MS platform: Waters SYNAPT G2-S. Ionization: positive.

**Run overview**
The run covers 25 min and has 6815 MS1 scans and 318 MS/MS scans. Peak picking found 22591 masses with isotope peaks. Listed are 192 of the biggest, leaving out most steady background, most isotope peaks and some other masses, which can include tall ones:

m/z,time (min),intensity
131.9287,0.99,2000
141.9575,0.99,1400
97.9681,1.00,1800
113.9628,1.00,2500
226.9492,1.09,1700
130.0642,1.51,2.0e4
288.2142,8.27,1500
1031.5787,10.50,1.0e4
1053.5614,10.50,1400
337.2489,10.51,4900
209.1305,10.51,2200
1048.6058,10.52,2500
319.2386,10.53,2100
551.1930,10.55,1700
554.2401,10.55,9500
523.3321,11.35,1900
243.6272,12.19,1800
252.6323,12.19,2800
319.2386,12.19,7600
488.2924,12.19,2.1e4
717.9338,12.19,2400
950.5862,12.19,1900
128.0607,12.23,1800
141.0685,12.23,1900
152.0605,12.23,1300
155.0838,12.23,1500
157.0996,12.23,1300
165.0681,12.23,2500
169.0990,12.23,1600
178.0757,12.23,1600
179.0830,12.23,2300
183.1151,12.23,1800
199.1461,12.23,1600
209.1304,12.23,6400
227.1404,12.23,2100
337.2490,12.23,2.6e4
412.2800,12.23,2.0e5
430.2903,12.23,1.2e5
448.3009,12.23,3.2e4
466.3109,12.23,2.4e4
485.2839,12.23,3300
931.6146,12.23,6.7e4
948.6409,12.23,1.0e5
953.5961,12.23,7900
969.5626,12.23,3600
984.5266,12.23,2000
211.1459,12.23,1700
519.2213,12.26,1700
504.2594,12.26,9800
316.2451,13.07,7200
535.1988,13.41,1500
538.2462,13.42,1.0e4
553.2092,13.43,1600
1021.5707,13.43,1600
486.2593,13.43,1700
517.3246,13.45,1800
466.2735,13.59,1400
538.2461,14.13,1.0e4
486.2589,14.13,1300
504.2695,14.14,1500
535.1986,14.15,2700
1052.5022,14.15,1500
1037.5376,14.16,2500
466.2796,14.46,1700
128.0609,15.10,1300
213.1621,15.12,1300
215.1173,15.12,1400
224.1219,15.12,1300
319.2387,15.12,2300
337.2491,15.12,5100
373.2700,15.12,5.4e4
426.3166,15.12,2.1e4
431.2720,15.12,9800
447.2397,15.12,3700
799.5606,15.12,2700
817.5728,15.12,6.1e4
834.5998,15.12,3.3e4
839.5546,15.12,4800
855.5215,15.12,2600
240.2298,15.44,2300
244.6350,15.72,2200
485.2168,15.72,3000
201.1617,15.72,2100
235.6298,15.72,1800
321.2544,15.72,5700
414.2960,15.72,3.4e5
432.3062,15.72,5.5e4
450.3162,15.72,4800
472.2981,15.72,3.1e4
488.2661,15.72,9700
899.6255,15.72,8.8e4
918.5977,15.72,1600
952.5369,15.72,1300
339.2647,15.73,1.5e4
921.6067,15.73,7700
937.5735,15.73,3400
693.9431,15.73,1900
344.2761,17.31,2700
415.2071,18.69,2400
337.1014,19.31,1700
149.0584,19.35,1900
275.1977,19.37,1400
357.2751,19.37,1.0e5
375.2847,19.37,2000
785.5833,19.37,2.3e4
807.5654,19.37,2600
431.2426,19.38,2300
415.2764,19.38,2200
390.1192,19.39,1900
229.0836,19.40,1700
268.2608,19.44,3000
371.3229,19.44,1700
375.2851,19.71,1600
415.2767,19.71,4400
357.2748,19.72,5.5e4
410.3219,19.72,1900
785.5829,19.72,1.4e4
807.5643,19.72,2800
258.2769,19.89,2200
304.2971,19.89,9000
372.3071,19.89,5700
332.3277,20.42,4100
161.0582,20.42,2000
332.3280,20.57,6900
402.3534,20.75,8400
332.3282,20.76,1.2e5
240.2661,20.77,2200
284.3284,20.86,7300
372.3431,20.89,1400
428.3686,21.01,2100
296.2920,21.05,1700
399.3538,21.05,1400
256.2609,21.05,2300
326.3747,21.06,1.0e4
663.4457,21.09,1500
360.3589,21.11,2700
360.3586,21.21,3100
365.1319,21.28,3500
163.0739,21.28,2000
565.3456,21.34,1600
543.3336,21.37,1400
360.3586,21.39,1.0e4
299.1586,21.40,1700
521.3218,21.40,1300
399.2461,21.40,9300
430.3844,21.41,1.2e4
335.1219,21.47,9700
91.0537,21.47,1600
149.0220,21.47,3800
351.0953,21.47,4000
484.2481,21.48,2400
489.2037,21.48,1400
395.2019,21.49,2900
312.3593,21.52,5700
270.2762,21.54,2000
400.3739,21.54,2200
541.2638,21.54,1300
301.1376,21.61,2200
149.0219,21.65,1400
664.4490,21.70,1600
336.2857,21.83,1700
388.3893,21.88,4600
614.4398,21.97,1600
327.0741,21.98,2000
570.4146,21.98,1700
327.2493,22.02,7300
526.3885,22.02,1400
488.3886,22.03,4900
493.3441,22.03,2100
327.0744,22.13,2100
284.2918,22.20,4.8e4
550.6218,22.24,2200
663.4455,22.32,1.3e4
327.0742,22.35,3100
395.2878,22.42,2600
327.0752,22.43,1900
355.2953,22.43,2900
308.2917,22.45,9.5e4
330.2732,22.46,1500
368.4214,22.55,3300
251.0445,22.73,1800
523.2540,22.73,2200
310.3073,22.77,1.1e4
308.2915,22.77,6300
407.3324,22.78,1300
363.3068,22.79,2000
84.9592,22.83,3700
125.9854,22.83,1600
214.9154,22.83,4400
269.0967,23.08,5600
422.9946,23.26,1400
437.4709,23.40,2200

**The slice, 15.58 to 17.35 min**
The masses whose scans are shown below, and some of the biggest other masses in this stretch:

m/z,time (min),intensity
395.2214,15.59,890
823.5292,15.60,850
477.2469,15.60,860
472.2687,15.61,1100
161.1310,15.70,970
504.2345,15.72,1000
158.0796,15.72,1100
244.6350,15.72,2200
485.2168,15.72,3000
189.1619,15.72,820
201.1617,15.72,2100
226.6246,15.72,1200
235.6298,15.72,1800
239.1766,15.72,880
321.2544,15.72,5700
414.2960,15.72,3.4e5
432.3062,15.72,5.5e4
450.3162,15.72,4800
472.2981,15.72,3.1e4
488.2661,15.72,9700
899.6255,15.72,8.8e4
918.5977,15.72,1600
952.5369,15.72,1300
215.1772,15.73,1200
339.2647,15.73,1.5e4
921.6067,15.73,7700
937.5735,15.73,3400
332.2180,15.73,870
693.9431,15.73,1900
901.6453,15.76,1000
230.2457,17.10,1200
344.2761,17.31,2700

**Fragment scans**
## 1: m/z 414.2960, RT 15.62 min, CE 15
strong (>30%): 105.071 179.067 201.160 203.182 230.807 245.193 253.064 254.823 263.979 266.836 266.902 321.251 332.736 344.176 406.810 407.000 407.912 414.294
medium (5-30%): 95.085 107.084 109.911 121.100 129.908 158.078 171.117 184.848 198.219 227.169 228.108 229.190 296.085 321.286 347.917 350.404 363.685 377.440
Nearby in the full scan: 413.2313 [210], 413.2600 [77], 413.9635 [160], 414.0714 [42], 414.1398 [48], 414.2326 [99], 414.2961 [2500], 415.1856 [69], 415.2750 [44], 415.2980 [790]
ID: Best ion formula, uncertain: C26H40NO3+. A better scan would help confirm this. Much of the strong signal is not assigned to this ion.

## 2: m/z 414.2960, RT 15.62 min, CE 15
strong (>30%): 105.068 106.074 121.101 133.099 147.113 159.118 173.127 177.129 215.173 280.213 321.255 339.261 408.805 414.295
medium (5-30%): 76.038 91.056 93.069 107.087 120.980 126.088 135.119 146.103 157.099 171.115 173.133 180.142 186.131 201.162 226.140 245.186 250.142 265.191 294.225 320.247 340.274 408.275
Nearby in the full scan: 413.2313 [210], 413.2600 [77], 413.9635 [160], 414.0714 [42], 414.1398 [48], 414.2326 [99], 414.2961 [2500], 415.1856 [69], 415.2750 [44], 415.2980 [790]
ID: Ion formula C26H40NO3+; adduct and structure open. A better scan would help confirm this. Much of the strong signal is not assigned to this ion.

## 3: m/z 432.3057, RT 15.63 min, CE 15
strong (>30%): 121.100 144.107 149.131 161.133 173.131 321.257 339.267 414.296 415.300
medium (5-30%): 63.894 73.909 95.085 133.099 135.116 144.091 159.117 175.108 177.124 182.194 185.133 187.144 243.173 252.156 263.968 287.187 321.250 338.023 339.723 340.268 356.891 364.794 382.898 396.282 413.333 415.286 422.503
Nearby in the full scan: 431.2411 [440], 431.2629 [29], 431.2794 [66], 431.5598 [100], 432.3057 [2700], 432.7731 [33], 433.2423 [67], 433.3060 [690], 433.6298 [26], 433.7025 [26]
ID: Ion formula C26H42NO4+; adduct and structure open. May be an in-source fragment. (p = 0.98).
Annotated peaks:
415.286 = C26H39O4+ (NH3 lost)
414.296 = C26H40NO3+ (H2O lost)
339.267 = C24H35O+ (C2H7NO3 lost)
321.257 = C24H33+
252.156 = C14H22NO3+
243.173 = C17H23O+
185.133 = C14H17+
173.131 = C13H17+
161.133 = C12H17+
159.117 = C12H15+
149.131 = C11H17+
135.116 = C10H15+
133.099 = C10H13+
121.100 = C9H13+
95.085 = C7H11+

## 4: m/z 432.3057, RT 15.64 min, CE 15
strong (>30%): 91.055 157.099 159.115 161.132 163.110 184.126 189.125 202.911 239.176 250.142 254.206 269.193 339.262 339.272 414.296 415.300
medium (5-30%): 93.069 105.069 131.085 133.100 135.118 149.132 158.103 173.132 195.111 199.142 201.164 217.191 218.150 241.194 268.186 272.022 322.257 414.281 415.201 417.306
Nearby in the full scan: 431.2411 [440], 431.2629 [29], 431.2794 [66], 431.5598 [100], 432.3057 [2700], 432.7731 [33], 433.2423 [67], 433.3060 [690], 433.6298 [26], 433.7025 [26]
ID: Ion formula C26H42NO4+; adduct and structure open. May be an in-source fragment. (p = 0.98).
Annotated peaks:
414.296 = C26H40NO3+ (H2O lost)
250.142 = C14H20NO3+
241.194 = C18H25+
239.176 = C18H23+
201.164 = C15H21+
189.125 = C13H17O+
173.132 = C13H17+
163.110 = C11H15O+
161.132 = C12H17+
159.115 = C12H15+
157.099 = C12H13+
149.132 = C11H17+
135.118 = C10H15+
133.100 = C10H13+
131.085 = C10H11+
105.069 = C8H9+
93.069 = C7H9+
91.055 = C7H7+

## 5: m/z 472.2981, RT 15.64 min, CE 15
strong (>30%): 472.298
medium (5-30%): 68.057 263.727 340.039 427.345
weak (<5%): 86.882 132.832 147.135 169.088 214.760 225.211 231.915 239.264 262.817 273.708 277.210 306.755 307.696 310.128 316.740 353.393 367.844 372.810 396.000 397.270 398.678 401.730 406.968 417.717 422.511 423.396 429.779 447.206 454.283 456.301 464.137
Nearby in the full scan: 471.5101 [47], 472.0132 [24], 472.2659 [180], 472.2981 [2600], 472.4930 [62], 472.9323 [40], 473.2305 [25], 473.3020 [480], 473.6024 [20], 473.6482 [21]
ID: Best ion formula, uncertain: C26H43NNaO5+. Another ion of the same compound would help confirm this.

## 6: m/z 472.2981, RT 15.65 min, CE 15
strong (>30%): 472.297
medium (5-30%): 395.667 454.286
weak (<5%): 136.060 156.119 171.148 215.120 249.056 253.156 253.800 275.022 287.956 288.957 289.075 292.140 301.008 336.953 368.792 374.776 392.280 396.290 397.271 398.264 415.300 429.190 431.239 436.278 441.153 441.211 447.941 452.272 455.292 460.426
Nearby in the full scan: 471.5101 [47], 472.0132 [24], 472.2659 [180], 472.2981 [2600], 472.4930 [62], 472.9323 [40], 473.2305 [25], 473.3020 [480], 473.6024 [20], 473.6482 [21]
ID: Ion formula C26H43NNaO5+; adduct and structure open. Another ion of the same compound would help confirm this.

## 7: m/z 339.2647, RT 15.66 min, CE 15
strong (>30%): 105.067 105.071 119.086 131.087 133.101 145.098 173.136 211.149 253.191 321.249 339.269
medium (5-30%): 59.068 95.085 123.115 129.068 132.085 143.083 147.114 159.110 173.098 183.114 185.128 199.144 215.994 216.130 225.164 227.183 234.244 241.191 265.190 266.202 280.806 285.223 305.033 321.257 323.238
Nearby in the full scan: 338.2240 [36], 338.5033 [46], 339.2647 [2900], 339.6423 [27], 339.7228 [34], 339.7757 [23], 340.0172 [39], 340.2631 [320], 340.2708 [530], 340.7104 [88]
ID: Appears at about the same time as scan 3, whose fragments include this mass, so it may be a piece broken off in the ion source. Going by this scan only: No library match. Candidate ion formulas, none certain: C19H35N2O3+ 0.86. If right, neutral C19H34N2O3, [M+H]+. Under C19H35N2O3+: fragments: 321.249 C19H33N2O2+, 265.190 C15H25N2O2+, 225.164 C17H21+, 211.149 C16H19+, 199.144 C10H19N2O2+, 185.128 C9H17N2O2+, 183.114 C9H15N2O2+, 147.114 C11H15+, 145.098 C6H13N2O2+, 133.101 C10H13+, 129.068 C10H9+, 123.115 C9H15+, 119.086 C9H11+, 105.071 C8H9+, 105.067 C3H9N2O2+, 95.085 C7H11+.

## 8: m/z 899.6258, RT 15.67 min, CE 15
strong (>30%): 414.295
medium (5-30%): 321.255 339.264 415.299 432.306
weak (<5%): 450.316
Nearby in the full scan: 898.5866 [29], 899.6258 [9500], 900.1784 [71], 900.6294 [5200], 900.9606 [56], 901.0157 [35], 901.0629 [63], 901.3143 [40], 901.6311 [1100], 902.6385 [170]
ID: Ion formula C52H87N2O10+; adduct and structure open. A better scan would help confirm this. (p = 0.97)

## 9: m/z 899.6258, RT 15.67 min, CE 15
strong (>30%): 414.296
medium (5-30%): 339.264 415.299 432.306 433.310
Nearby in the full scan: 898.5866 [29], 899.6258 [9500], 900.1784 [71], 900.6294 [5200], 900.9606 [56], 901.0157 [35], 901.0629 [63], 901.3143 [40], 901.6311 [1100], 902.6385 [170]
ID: Ion formula C52H87N2O10+; adduct and structure open. (p = 1.00)

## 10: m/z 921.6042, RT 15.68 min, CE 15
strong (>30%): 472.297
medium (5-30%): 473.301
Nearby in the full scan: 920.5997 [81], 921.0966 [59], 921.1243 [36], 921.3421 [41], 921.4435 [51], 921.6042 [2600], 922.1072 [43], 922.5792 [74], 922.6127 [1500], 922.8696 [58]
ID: Appears at about the same time as scan 5, and the two masses fit one molecule, C26H43NO5, as [M+Na]+ there and [2M+Na]+ here. So this ion is probably C52H86N2NaO10+.

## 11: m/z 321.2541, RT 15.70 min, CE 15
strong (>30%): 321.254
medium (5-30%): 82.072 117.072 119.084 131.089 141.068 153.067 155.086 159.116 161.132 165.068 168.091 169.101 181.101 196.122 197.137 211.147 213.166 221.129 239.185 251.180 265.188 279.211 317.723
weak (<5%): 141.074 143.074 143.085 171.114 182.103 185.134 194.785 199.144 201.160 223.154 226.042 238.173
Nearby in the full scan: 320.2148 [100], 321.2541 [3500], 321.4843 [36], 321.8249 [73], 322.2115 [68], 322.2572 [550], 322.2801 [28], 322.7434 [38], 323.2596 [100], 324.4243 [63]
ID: Elutes with scan 2, which has this ion among its fragments, so it may be a piece broken off in the ion source. Going by this scan only: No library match. Candidate ion formulas, none certain: C19H33N2O2+ 0.29.

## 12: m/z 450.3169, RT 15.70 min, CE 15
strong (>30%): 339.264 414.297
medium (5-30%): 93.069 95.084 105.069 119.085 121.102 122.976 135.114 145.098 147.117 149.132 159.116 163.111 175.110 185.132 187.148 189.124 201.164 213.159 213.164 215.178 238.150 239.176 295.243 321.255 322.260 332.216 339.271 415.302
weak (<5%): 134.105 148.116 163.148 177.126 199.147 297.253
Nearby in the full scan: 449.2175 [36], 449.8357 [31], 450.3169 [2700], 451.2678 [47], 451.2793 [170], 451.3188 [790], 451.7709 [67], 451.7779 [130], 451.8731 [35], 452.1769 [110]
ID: Elutes with scan 5, and the two masses fit one molecule, C26H43NO5, as [M+Na]+ there and [M+H]+ here. Level 3: C26H43NO5 | [M+H]+ | Glycoursodeoxycholic acid or isomer | CC(CCC(=O)NCC(=O)O)C1CCC2C3C(O)CC4CC(O)CCC4(C)C3CCC12C Ambiguous: glycodeoxycholic acid (CC(CCC(=O)NCC(=O)O)C1CCC2C3CCC4CC(O)CCC4(C)C3CC(O)C12C) fits too.
Annotated peaks:
414.297 = C26H40NO3+ (2 H2O lost)
321.255 = C24H33+
239.176 = C18H23+
215.178 = C16H23+
213.164 = C16H21+
201.164 = C15H21+
199.147 = C15H19+
187.148 = C14H19+
185.132 = C14H17+
177.126 = C12H17O+
175.110 = C12H15O+
163.148 = C12H19+
163.111 = C11H15O+
159.116 = C12H15+
149.132 = C11H17+
147.117 = C11H15+
121.102 = C9H13+
119.085 = C9H11+
105.069 = C8H9+
95.084 = C7H11+
93.069 = C7H9+

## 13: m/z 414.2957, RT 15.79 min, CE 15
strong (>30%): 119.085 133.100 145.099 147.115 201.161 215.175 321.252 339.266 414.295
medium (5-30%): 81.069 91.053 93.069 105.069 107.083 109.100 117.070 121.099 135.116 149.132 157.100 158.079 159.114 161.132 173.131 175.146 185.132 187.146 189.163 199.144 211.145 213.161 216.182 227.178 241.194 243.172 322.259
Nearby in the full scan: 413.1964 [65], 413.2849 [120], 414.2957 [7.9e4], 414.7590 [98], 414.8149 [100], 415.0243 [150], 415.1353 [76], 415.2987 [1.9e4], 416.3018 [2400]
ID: Elutes with scan 12, and the two masses fit one molecule, C26H43NO5, as [M+H]+ there and [M+H-2H2O]+ here. [M+H-2H2O]+ of C26H43NO5, probably Glycoursodeoxycholic acid, CC(CCC(=O)NCC(=O)O)C1CCC2C3C(O)CC4CC(O)CCC4(C)C3CCC12C. (p = 0.78). Likely class: Steroids and steroid derivatives.
Structure candidates for C26H43NO5 [M+H-2H2O]+, most likely first:
Glycoursodeoxycholic acid, CC(CCC(=O)NCC(=O)O)C1CCC2C3C(O)CC4CC(O)CCC4(C)C3CCC12C, p=0.78
glycodeoxycholic acid, CC(CCC(=O)NCC(=O)O)C1CCC2C3CCC4CC(O)CCC4(C)C3CC(O)C12C, p=0.03
Glycohyodeoxycholic acid, CC(CCC(=O)NCC(=O)O)C1CCC2C3CC(O)C4CC(O)CCC4(C)C3CCC12C, p=0.03
not listed, p=0.16
Annotated peaks:
414.295 = C26H40NO3+ (precursor)
339.266 = C24H35O+ (C2H5NO2 lost)
243.172 = C17H23O+
241.194 = C18H25+
227.178 = C17H23+
213.161 = C16H21+
211.145 = C16H19+
201.161 = C15H21+
189.163 = C14H21+
187.146 = C14H19+
185.132 = C14H17+
175.146 = C13H19+
173.131 = C13H17+
161.132 = C12H17+
159.114 = C12H15+
158.079 = C7H12NO3+ from *C(C)CCC(=O)NCC(=O)O
157.100 = C12H13+
149.132 = C11H17+
147.115 = C11H15+
145.099 = C11H13+
135.116 = C10H15+
133.100 = C10H13+
119.085 = C9H11+
117.070 = C9H9+
109.100 = C8H13+
107.083 = C8H11+
105.069 = C8H9+
93.069 = C7H9+
91.053 = C7H7+
81.069 = C6H9+

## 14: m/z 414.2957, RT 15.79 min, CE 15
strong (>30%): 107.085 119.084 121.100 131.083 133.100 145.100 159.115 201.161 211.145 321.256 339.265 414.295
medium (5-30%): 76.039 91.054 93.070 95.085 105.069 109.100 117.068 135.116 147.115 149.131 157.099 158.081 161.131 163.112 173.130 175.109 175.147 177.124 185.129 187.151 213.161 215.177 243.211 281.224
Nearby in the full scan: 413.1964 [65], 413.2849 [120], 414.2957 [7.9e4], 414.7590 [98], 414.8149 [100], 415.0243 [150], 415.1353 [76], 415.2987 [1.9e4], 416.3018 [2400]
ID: Appears at about the same time as scan 12, and the two masses fit one molecule, C26H43NO5, as [M+H]+ there and [M+H-2H2O]+ here. [M+H-2H2O]+ of C26H43NO5, probably Glycoursodeoxycholic acid, CC(CCC(=O)NCC(=O)O)C1CCC2C3C(O)CC4CC(O)CCC4(C)C3CCC12C. A better scan would help confirm this. (p = 0.76).
Structure candidates for C26H43NO5 [M+H-2H2O]+, most likely first:
Glycoursodeoxycholic acid, CC(CCC(=O)NCC(=O)O)C1CCC2C3C(O)CC4CC(O)CCC4(C)C3CCC12C, p=0.76
glycodeoxycholic acid, CC(CCC(=O)NCC(=O)O)C1CCC2C3CCC4CC(O)CCC4(C)C3CC(O)C12C, p=0.03
Glycohyodeoxycholic acid, CC(CCC(=O)NCC(=O)O)C1CCC2C3CC(O)C4CC(O)CCC4(C)C3CCC12C, p=0.03
not listed, p=0.18
Annotated peaks:
414.295 = C26H40NO3+ (precursor)
339.265 = C24H35O+ (C2H5NO2 lost)
321.256 = C24H33+ (C2H7NO3 lost)
281.224 = C21H29+
243.211 = C18H27+
215.177 = C16H23+
213.161 = C16H21+
201.161 = C15H21+
175.147 = C13H19+
175.109 = C12H15O+
173.130 = C13H17+
163.112 = C11H15O+
161.131 = C12H17+
159.115 = C12H15+
158.081 = C7H12NO3+ from *C(C)CCC(=O)NCC(=O)O
157.099 = C12H13+
149.131 = C11H17+
147.115 = C11H15+
145.100 = C11H13+
135.116 = C10H15+
133.100 = C10H13+
131.083 = C10H11+
121.100 = C9H13+
119.084 = C9H11+
117.068 = C9H9+
109.100 = C8H13+
107.085 = C8H11+
105.069 = C8H9+
95.085 = C7H11+
93.070 = C7H9+
91.054 = C7H7+
76.039 = C2H6NO2+

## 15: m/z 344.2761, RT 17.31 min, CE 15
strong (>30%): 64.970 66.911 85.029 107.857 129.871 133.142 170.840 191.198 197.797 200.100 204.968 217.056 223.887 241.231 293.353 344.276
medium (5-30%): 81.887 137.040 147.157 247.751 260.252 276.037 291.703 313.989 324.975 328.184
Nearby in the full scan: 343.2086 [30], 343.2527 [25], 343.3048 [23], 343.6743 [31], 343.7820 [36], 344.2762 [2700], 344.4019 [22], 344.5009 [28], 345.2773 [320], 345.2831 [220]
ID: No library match. Formula: undetermined. By mass alone: 133.142 C5H17N4+, 85.029 C4H5O2+.

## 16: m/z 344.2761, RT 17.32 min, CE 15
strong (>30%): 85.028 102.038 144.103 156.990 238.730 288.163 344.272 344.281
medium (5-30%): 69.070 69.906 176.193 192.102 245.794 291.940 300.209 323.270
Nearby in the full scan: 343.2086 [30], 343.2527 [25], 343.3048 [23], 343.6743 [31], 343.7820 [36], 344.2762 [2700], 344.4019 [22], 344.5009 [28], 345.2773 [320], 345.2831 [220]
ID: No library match. Formula: undetermined. By mass alone: 144.103 C7H14NO2+, 69.070 C5H9+.

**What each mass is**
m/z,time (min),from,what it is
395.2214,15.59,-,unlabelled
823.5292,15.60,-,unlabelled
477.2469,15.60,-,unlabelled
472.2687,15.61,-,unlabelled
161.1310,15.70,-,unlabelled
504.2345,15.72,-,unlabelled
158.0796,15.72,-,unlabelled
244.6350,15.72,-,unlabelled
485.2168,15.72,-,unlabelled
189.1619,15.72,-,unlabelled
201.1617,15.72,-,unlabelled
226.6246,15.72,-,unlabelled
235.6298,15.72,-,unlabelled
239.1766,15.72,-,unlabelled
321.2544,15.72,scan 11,unlabelled
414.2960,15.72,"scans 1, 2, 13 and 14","likely Glycoursodeoxycholic acid, C26H43NO5 [M+H-2H2O]+"
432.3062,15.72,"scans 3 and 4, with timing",probably [M+H-H2O]+ of the molecule that gives 414.2960 (likely Glycoursodeoxycholic acid)
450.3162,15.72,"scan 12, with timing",probably [M+H]+ of the molecule that gives 414.2960 (likely Glycoursodeoxycholic acid)
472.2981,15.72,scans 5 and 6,"tentatively C26H43NNaO5+, which with 937.5735 fits [M+Na]+ of C26H43NO5"
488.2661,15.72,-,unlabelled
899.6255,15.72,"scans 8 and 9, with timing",probably [2M+H]+ of the molecule that gives 414.2960 (likely Glycoursodeoxycholic acid)
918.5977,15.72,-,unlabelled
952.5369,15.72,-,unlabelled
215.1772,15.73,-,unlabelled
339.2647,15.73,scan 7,unlabelled
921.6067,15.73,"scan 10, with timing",probably [2M+Na]+ of the molecule that gives 414.2960 (likely Glycoursodeoxycholic acid)
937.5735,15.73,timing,probably [2M+K]+ of the molecule that gives 472.2981 (tentatively C26H43NO5)
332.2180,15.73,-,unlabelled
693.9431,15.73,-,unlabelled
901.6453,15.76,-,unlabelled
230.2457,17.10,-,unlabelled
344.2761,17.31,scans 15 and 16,unlabelled

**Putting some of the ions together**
- At 15.72 min, 5 masses probably come from one molecule, likely Glycoursodeoxycholic acid (C26H43NO5): 414.2960 [M+H-2H2O]+, 450.3162 [M+H]+, 432.3062 [M+H-H2O]+, 899.6255 [2M+H]+ and 921.6067 [2M+Na]+.
- At 15.72 min, 2 masses probably come from one molecule, C26H43NO5: 472.2981 [M+Na]+ and 937.5735 [2M+K]+.